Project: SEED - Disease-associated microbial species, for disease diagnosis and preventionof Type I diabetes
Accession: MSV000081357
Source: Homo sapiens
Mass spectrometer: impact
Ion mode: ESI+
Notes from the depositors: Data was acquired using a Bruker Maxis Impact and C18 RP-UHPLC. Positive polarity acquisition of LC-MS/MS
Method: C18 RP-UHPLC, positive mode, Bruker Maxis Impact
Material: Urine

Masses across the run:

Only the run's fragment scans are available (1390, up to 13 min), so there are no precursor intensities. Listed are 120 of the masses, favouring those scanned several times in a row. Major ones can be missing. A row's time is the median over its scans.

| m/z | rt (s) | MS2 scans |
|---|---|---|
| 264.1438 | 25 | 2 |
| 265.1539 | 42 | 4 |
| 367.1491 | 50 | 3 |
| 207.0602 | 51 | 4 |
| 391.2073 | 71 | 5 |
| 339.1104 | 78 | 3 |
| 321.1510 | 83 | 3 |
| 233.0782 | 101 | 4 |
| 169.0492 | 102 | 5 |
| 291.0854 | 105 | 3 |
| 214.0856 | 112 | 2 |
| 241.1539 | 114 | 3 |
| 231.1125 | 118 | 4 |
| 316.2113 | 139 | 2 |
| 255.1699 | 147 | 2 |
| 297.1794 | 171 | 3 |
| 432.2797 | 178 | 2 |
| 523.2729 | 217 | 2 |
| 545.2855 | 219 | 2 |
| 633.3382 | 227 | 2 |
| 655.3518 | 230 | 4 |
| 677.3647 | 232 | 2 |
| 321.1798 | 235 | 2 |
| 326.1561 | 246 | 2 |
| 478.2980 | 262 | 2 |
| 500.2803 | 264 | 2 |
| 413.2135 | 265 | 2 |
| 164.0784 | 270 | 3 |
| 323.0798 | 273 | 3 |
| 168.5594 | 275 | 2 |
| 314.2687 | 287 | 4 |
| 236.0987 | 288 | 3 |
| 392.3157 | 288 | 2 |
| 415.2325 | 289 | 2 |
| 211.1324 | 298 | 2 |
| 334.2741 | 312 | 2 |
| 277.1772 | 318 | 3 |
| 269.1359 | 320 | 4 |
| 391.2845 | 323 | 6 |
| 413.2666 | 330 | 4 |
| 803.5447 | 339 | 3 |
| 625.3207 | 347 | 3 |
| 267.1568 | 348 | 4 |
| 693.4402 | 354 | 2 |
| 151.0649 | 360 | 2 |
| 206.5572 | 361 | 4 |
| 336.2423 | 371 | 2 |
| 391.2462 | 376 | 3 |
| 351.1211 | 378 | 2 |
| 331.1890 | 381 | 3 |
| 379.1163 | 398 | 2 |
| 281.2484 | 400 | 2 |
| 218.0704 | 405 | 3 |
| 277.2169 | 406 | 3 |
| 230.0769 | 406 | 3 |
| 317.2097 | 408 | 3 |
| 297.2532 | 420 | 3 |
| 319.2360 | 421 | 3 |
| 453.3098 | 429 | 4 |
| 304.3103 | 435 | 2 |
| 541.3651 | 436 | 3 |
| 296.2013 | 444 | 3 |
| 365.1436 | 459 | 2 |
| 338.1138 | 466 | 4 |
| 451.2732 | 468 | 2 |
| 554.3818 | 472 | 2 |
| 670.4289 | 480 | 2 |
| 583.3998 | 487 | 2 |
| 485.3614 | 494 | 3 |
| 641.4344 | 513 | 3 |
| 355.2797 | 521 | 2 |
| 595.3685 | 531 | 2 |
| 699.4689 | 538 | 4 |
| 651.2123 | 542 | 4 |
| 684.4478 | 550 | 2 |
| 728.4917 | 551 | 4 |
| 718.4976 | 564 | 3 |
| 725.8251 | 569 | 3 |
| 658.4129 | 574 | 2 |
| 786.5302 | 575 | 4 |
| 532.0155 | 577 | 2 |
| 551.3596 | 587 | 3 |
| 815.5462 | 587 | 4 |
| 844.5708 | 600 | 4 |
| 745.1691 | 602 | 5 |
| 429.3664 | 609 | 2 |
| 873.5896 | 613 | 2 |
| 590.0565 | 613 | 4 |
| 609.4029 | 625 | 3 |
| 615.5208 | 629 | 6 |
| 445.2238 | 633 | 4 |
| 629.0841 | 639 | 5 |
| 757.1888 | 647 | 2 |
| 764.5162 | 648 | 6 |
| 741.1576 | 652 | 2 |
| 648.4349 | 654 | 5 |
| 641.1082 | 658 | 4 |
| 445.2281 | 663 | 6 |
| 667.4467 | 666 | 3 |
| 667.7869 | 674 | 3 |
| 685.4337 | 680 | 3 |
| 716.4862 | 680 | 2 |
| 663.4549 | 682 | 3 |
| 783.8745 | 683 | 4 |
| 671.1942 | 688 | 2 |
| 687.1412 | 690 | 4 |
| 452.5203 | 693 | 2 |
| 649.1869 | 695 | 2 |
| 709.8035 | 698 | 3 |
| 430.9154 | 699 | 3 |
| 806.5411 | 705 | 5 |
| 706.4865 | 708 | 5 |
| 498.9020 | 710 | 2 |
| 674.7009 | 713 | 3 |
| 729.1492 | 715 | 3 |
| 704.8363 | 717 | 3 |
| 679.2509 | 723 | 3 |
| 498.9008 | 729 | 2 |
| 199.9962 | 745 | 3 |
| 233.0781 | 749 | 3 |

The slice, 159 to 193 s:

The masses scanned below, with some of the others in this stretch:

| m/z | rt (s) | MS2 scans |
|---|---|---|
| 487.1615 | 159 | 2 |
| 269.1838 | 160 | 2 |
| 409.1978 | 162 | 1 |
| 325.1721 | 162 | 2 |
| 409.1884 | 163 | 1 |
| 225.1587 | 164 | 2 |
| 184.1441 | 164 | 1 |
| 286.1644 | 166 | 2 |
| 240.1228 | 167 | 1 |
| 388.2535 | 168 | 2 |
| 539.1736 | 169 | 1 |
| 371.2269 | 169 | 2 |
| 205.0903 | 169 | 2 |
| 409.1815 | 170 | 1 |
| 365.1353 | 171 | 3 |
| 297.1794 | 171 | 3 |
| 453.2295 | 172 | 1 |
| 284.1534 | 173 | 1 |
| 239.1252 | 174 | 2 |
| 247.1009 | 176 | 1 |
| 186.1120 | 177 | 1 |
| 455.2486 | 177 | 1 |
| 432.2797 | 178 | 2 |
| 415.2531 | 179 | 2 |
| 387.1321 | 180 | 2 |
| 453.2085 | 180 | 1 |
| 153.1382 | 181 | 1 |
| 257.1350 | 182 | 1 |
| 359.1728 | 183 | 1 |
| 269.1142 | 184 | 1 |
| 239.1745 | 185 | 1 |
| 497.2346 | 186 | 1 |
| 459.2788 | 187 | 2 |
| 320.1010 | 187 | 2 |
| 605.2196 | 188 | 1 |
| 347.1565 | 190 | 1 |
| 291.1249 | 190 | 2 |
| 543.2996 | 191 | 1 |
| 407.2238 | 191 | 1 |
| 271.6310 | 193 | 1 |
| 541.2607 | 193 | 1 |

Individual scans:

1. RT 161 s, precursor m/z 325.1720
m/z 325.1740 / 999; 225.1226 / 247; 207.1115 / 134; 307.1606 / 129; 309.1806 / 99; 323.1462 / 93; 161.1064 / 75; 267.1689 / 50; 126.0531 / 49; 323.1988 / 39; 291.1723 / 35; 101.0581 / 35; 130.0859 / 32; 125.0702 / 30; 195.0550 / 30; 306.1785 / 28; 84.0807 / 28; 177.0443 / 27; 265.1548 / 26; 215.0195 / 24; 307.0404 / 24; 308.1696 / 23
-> Ion formula probably C14H26N2NaO5+. This ion alone may not settle the call. (p = 0.63).
Peaks: 84.0807 C5H10N+; 125.0702 C6H9N2O+; 126.0531 C4H9NNaO2+; 130.0859 C6H12NO2+; 161.1064 C10H13N2+; 225.1226 C11H17N2O3+; 265.1548 C14H21N2O3+; 307.1606 C14H24N2NaO4+; 325.1740 C14H26N2NaO5+ (precursor)

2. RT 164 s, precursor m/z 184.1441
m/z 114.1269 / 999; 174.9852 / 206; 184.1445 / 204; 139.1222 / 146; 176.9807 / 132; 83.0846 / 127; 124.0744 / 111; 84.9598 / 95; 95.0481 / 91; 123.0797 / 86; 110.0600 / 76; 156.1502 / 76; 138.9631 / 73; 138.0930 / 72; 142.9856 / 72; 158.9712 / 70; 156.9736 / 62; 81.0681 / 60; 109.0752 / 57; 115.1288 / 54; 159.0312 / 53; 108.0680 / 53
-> Ion C9H18N3O+, likely [M+H]+ of C9H17N3O; structure open. (p = 0.83). Class: Carboxylic acids and derivatives. This scan alone may not settle the call.
Structure candidates for C9H17N3O [M+H]+, most likely first: CCCCCC1C(=O)N=C(N)N1C (in silico): 0.13; other: 0.87
Peaks: 83.0846 C6H11+; 95.0481 C6H7O+; 109.0752 C6H9N2+; 110.0600 C6H8NO+; 114.1269 C7H16N+; 123.0797 C8H11O+; 124.0744 C7H10NO+; 139.1222 C8H15N2+; 156.1502 C8H18N3+; 184.1445 C9H18N3O+ (precursor)

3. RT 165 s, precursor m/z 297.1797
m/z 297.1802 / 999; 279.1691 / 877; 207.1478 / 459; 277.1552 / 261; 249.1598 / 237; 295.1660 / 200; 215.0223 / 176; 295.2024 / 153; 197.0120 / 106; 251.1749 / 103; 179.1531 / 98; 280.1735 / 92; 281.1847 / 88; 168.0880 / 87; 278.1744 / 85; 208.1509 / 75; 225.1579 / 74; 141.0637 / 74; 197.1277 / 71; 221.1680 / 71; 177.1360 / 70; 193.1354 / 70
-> Ion formula probably C15H25N2O4+. (p = 0.55).
Peaks: 179.1531 C11H19N2+; 197.1277 C10H17N2O2+; 207.1478 C12H19N2O+; 225.1579 C12H21N2O2+; 249.1598 C14H21N2O2+; 251.1749 C14H23N2O2+; 279.1691 C15H23N2O3+; 297.1802 C15H25N2O4+ (precursor)

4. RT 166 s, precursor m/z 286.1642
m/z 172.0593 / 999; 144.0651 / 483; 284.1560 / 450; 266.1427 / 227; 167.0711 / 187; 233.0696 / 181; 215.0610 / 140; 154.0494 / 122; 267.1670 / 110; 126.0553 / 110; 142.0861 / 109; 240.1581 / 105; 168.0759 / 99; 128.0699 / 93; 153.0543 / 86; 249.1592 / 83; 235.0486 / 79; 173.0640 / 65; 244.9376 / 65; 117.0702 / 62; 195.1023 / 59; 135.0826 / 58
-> Ion formula probably C14H24NO5+. (p = 0.58).
Peaks: 117.0702 C9H9+; 126.0553 C6H8NO2+; 128.0699 C6H10NO2+; 142.0861 C7H12NO2+; 144.0651 C6H10NO3+; 153.0543 C8H9O3+; 154.0494 C7H8NO3+; 167.0711 C9H11O3+; 172.0593 C7H10NO4+; 195.1023 C11H15O3+; 240.1581 C13H22NO3+

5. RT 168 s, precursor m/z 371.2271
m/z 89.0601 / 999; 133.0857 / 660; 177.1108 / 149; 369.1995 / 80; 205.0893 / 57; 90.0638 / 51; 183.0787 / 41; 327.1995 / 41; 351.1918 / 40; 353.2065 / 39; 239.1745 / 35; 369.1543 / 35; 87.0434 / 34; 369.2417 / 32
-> Likely Octaethylene glycol, OCCOCCOCCOCCOCCOCCOCCOCCO (C16H34O9, [M+H]+). (p = 0.89). Class: Organooxygen compounds.
Structure candidates for C16H34O9 [M+H]+, most likely first: Octaethylene glycol, OCCOCCOCCOCCOCCOCCOCCOCCO: 0.89; other: 0.11
Peaks: 89.0601 C4H9O2+ (*CCOCCO); 133.0857 C6H13O3+ (*CCOCCOCCO); 177.1108 C8H17O4+ (*CCOCCOCCOCCO); 327.1995 C14H31O8+

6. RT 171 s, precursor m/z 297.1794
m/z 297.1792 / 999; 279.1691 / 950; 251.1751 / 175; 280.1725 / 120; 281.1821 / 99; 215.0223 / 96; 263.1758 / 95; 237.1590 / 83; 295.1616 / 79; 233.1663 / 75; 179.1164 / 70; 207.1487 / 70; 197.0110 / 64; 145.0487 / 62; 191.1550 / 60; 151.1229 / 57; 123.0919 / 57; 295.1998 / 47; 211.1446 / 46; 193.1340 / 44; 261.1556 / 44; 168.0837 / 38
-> Ion C15H25N2O4+, likely [M+H]+ of C15H24N2O4; structure open. This scan alone may not settle the call. (p = 0.74).
Structure candidates for C15H24N2O4 [M+H]+, most likely first: CC1CCC2C(C)C(=O)N(N)C3OC4(C)CCC1C23OO4: 0.22; other: 0.78
Peaks: 123.0919 C7H11N2+; 145.0487 C6H9O4+; 151.1229 C9H15N2+; 179.1164 C10H15N2O+; 191.1550 C12H19N2+; 193.1340 C11H17N2O+; 207.1487 C12H19N2O+; 211.1446 C11H19N2O2+; 237.1590 C13H21N2O2+; 251.1751 C14H23N2O2+; 279.1691 C15H23N2O3+; 297.1792 C15H25N2O4+ (precursor)

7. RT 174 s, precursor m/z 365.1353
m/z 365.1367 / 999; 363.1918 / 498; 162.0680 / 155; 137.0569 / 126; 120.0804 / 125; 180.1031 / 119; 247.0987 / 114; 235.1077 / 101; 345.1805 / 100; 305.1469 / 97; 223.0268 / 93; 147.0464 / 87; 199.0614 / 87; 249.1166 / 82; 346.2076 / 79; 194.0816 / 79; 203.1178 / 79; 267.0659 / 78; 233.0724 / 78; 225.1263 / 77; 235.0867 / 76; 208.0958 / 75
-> By mass alone: 120.0804 C8H10N+. Possible markers: 120.0804 (phenylalanine immonium).

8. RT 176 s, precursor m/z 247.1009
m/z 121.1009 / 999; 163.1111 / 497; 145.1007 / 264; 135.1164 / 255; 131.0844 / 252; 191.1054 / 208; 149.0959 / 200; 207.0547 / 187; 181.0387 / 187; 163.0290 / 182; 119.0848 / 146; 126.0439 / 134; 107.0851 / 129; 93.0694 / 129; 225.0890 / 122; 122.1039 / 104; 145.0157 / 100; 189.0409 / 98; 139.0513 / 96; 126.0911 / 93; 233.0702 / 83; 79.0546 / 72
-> Ranked ion formulas (unconfirmed): C12H15N4S+, score 0.24. By mass alone: 145.1007 C11H13+, 135.1164 C10H15+, 121.1009 C9H13+, 119.0848 C9H11+, 107.0851 C8H11+, 93.0694 C7H9+, 79.0546 C6H7+.

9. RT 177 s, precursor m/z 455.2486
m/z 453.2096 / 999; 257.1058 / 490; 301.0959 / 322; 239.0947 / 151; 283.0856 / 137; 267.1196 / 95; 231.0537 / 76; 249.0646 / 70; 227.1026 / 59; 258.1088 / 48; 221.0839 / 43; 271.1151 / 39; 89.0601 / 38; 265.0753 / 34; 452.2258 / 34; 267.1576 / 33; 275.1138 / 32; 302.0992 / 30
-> Ion formula probably C20H39O11+. This scan alone may not settle the call. Some main peaks are unassigned, so the spectrum may be mixed.

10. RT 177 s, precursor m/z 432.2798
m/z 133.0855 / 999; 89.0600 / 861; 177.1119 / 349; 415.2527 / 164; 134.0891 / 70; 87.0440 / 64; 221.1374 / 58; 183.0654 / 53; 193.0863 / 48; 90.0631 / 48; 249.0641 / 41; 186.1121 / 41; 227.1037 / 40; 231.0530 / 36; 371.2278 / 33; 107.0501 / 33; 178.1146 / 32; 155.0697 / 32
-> Likely Nonaethylene glycol, OCCOCCOCCOCCOCCOCCOCCOCCOCCO (C18H38O10, [M+NH4]+). (p = 0.86). Class: Organooxygen compounds.
Structure candidates for C18H38O10 [M+NH4]+, most likely first: Nonaethylene glycol, OCCOCCOCCOCCOCCOCCOCCOCCOCCO: 0.86; other: 0.14
Peaks: 87.0440 C4H7O2+; 89.0600 C4H9O2+ (*CCOCCO); 133.0855 C6H13O3+ (*CCOCCOCCO); 177.1119 C8H17O4+ (*CCOCCOCCOCCO); 183.0654 C9H11O4+; 186.1121 C9H16NO3+; 193.0863 C11H13O3+; 221.1374 C10H21O5+ (*CCOCCOCCOCCOCCO); 415.2527 C18H39O10+

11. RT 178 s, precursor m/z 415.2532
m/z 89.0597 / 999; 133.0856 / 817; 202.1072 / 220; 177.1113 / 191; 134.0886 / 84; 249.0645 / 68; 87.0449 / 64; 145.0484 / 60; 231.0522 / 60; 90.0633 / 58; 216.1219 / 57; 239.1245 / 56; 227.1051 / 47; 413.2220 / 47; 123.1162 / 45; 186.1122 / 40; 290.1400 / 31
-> Comes out with scan 10, and the two masses fit one molecule, C18H38O10, as [M+NH4]+ there and [M+H]+ here. Likely Nonaethylene glycol, OCCOCCOCCOCCOCCOCCOCCOCCOCCO (C18H38O10, [M+H]+). (p = 0.82). Class: Organooxygen compounds.
Structure candidates for C18H38O10 [M+H]+, most likely first: Nonaethylene glycol, OCCOCCOCCOCCOCCOCCOCCOCCOCCO: 0.82; other: 0.18
Peaks: 87.0449 C4H7O2+; 89.0597 C4H9O2+ (*CCOCCO); 123.1162 C9H15+; 133.0856 C6H13O3+ (*CCOCCOCCO); 145.0484 C6H9O4+; 177.1113 C8H17O4+ (*CCOCCOCCOCCO); 227.1051 C15H15O2+

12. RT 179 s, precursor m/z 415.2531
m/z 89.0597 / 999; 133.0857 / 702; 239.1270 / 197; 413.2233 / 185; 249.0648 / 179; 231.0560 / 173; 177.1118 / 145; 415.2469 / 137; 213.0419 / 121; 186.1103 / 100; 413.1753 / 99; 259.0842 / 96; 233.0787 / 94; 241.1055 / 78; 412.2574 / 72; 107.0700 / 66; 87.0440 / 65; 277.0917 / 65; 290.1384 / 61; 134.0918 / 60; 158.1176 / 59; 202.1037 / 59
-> Appears at about the same time as scan 10, and the two masses fit one molecule, C18H38O10, as [M+NH4]+ there and [M+H]+ here. Likely Nonaethylene glycol, OCCOCCOCCOCCOCCOCCOCCOCCOCCO (C18H38O10, [M+H]+). (p = 0.78). Class: Organooxygen compounds.
Structure candidates for C18H38O10 [M+H]+, most likely first: Nonaethylene glycol, OCCOCCOCCOCCOCCOCCOCCOCCOCCO: 0.78; other: 0.22
Peaks: 87.0440 C4H7O2+; 89.0597 C4H9O2+ (*CCOCCO); 107.0700 C4H11O3+ (*OCCOCCO); 133.0857 C6H13O3+ (*CCOCCOCCO); 177.1118 C8H17O4+ (*CCOCCOCCOCCO)

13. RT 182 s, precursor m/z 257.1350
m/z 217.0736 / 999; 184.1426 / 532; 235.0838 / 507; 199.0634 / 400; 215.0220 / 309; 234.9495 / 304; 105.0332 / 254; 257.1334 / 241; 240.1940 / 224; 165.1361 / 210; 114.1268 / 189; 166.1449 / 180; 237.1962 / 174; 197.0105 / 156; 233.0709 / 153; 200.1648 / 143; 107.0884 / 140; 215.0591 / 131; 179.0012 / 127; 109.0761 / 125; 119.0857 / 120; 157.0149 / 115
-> By mass alone: 119.0857 C9H11+, 114.1268 C7H16N+.

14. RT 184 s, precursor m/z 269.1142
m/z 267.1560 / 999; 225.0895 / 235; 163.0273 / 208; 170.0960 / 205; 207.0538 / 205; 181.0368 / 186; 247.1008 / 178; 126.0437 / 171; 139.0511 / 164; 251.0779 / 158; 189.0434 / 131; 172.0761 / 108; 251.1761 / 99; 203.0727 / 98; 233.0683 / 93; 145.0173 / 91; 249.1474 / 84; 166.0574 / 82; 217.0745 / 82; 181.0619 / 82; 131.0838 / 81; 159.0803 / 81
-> Ion formula probably C15H18NaO3+. This ion alone may not settle the call. Some main peaks are unassigned, so the spectrum may be mixed.

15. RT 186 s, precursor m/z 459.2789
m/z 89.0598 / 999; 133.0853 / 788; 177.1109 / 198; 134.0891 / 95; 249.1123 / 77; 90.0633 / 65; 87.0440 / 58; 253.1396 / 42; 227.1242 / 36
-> Likely decaethylene glycol, OCCOCCOCCOCCOCCOCCOCCOCCOCCOCCO (C20H42O11, [M+H]+). (p = 0.88). Class: Organooxygen compounds.
Structure candidates for C20H42O11 [M+H]+, most likely first: decaethylene glycol, OCCOCCOCCOCCOCCOCCOCCOCCOCCOCCO: 0.88; other: 0.12
Peaks: 87.0440 C4H7O2+; 89.0598 C4H9O2+ (*CCOCCO); 133.0853 C6H13O3+ (*CCOCCOCCO); 177.1109 C8H17O4+ (*CCOCCOCCOCCO); 249.1123 C14H17O4+

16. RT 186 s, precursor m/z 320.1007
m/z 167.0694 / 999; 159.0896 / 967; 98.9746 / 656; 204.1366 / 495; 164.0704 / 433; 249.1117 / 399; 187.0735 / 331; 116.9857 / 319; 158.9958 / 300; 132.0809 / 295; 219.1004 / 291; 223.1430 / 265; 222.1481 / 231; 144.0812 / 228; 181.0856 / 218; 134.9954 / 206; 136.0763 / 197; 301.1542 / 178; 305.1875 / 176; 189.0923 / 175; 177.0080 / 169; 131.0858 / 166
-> By mass alone: 144.0812 C10H10N+, 136.0763 C8H10NO+, 132.0809 C9H10N+, 131.0858 C10H11+. Possible markers: 136.0763 (tyrosine immonium).

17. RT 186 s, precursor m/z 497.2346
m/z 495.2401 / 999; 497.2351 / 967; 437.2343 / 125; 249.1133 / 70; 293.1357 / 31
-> Comes out with scan 15, and the two masses fit one molecule, C20H42O11, as [M+H]+ there and [M+K]+ here. So this ion is probably C20H42KO11+.

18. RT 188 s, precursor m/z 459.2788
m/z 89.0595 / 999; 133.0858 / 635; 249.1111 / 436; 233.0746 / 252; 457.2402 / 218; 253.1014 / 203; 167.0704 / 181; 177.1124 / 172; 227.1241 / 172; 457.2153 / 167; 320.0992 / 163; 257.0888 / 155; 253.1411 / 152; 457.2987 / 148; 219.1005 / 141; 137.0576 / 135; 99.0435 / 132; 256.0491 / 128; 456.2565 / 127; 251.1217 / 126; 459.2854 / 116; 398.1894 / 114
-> Likely decaethylene glycol, OCCOCCOCCOCCOCCOCCOCCOCCOCCOCCO (C20H42O11, [M+H]+). (p = 0.75). Class: Organooxygen compounds.
Structure candidates for C20H42O11 [M+H]+, most likely first: decaethylene glycol, OCCOCCOCCOCCOCCOCCOCCOCCOCCOCCO: 0.75; other: 0.25
Peaks: 89.0595 C4H9O2+ (*CCOCCO); 99.0435 C5H7O2+; 133.0858 C6H13O3+ (*CCOCCOCCO); 167.0704 C9H11O3+; 177.1124 C8H17O4+ (*CCOCCOCCOCCO); 219.1005 C13H15O3+; 249.1111 C14H17O4+

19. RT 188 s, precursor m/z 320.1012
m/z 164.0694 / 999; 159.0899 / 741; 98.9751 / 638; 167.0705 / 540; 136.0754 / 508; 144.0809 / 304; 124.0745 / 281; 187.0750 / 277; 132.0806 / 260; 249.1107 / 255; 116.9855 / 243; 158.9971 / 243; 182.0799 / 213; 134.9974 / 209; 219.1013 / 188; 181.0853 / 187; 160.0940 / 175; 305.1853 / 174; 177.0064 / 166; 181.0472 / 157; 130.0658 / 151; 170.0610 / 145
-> By mass alone: 144.0809 C10H10N+, 132.0806 C9H10N+, 130.0658 C9H8N+. Possible markers: 130.0658 (indole methylene).

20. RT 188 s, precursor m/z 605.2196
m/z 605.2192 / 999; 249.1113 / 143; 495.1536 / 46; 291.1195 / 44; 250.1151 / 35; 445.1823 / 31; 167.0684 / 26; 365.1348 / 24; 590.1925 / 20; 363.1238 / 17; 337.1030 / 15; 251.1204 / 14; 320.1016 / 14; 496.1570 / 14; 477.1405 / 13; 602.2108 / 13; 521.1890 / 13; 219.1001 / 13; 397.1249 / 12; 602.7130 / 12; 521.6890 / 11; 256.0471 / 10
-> [M+Na]+ of C28H38O13; a weak lead is COc1cc(C2c3c(cc(OC)c(OC)c3O)CC(CO)C2COC2OC(CO)C(O)C(O)C2O)cc(OC)c1O or something close to it. (p = 0.52).
Peaks: 167.0684 C7H12NaO3+; 249.1113 C14H17O4+; 291.1195 C14H20NaO5+; 337.1030 C18H18NaO5+; 363.1238 C13H24NaO10+; 365.1348 C20H22NaO5+; 397.1249 C20H22NaO7+; 477.1405 C23H25O11+; 590.1925 C27H35NaO13+•; 605.2192 C28H38NaO13+ (precursor)

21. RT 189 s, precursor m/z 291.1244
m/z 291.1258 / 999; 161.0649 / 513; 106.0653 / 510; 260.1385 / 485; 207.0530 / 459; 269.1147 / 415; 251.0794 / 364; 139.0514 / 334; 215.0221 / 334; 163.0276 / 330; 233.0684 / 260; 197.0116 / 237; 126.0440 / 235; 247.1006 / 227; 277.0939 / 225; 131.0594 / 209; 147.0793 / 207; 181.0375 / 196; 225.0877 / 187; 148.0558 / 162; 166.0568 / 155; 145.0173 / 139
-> By mass alone: 106.0653 C7H8N+.

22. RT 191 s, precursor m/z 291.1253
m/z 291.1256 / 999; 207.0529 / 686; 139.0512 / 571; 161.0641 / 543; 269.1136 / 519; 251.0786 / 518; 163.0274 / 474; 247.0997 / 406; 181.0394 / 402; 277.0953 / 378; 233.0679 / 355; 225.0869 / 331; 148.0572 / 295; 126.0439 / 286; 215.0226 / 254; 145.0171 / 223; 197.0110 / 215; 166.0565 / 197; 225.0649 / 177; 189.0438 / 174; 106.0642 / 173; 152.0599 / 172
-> No annotation.

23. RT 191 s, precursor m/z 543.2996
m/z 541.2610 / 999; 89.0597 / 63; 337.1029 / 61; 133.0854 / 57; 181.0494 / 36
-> Ion formula probably C24H47O13+. Some main peaks are unassigned, so the spectrum may be mixed.

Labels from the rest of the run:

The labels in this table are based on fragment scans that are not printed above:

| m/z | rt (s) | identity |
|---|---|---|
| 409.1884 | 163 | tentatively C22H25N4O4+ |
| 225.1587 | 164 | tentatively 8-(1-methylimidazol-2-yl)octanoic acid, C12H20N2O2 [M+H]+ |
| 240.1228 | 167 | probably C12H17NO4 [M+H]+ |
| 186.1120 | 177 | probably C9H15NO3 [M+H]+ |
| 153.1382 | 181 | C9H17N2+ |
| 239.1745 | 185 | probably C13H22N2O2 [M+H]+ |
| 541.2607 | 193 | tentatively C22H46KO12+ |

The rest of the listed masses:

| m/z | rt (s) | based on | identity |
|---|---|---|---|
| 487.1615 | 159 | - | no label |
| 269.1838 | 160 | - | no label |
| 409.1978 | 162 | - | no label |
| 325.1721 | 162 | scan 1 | tentatively C14H26N2NaO5+ |
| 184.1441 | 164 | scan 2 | probably C9H17N3O [M+H]+ |
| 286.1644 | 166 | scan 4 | tentatively C14H24NO5+ |
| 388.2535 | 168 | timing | probably [M+NH4]+ of the molecule that gives 371.2269 (likely Octaethylene glycol), usually a lab contaminant |
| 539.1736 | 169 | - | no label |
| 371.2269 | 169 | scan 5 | likely Octaethylene glycol, C16H34O9 [M+H]+, usually a lab contaminant |
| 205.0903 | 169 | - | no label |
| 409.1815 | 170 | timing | probably [M+K]+ of the molecule that gives 371.2269 (likely Octaethylene glycol), usually a lab contaminant |
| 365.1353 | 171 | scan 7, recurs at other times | no label (perhaps background, or a peak's tail) |
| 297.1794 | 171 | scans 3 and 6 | probably C15H24N2O4 [M+H]+ |
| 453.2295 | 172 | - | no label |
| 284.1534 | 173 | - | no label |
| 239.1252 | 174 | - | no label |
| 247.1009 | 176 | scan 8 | no label |
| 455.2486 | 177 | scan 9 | tentatively C20H39O11+ (the spectrum may be mixed) |
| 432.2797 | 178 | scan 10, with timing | probably [M+NH4]+ of the molecule that gives 415.2531 (likely Nonaethylene glycol), usually a lab contaminant |
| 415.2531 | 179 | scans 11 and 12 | likely Nonaethylene glycol, C18H38O10 [M+H]+, usually a lab contaminant |
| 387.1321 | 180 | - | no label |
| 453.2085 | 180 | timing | probably [M+K]+ of the molecule that gives 415.2531 (likely Nonaethylene glycol), usually a lab contaminant |
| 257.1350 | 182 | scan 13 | no label |
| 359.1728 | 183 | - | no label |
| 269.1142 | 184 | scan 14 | tentatively C15H18NaO3+ (the spectrum may be mixed) |
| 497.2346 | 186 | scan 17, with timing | probably [M+K]+ of the molecule that gives 459.2788 (likely decaethylene glycol), usually a lab contaminant |
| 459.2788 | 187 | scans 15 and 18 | likely decaethylene glycol, C20H42O11 [M+H]+, usually a lab contaminant |
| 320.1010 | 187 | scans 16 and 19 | no label |
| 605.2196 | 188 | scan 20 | tentatively COc1cc(C2c3c(cc(OC)c(OC)c3O)CC(CO)C2COC2OC(CO)C(O)C(O)C2O)cc(OC)c1O or an isomer, C28H38O13 [M+Na]+ |
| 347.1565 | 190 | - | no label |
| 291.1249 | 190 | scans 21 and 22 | no label |
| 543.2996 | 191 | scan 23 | tentatively C24H47O13+ (the spectrum may be mixed) |
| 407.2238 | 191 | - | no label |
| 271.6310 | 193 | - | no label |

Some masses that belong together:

- At 169 s, 3 masses probably come from one molecule, likely Octaethylene glycol (C16H34O9), usually a lab contaminant: 371.2269 [M+H]+, 388.2535 [M+NH4]+ and 409.1815 [M+K]+.
- At 179 s, 3 masses probably come from one molecule, likely Nonaethylene glycol (C18H38O10), usually a lab contaminant: 415.2531 [M+H]+, 432.2797 [M+NH4]+ and 453.2085 [M+K]+.
- At 187 s, 2 masses probably come from one molecule, likely decaethylene glycol (C20H42O11), usually a lab contaminant: 459.2788 [M+H]+ and 497.2346 [M+K]+.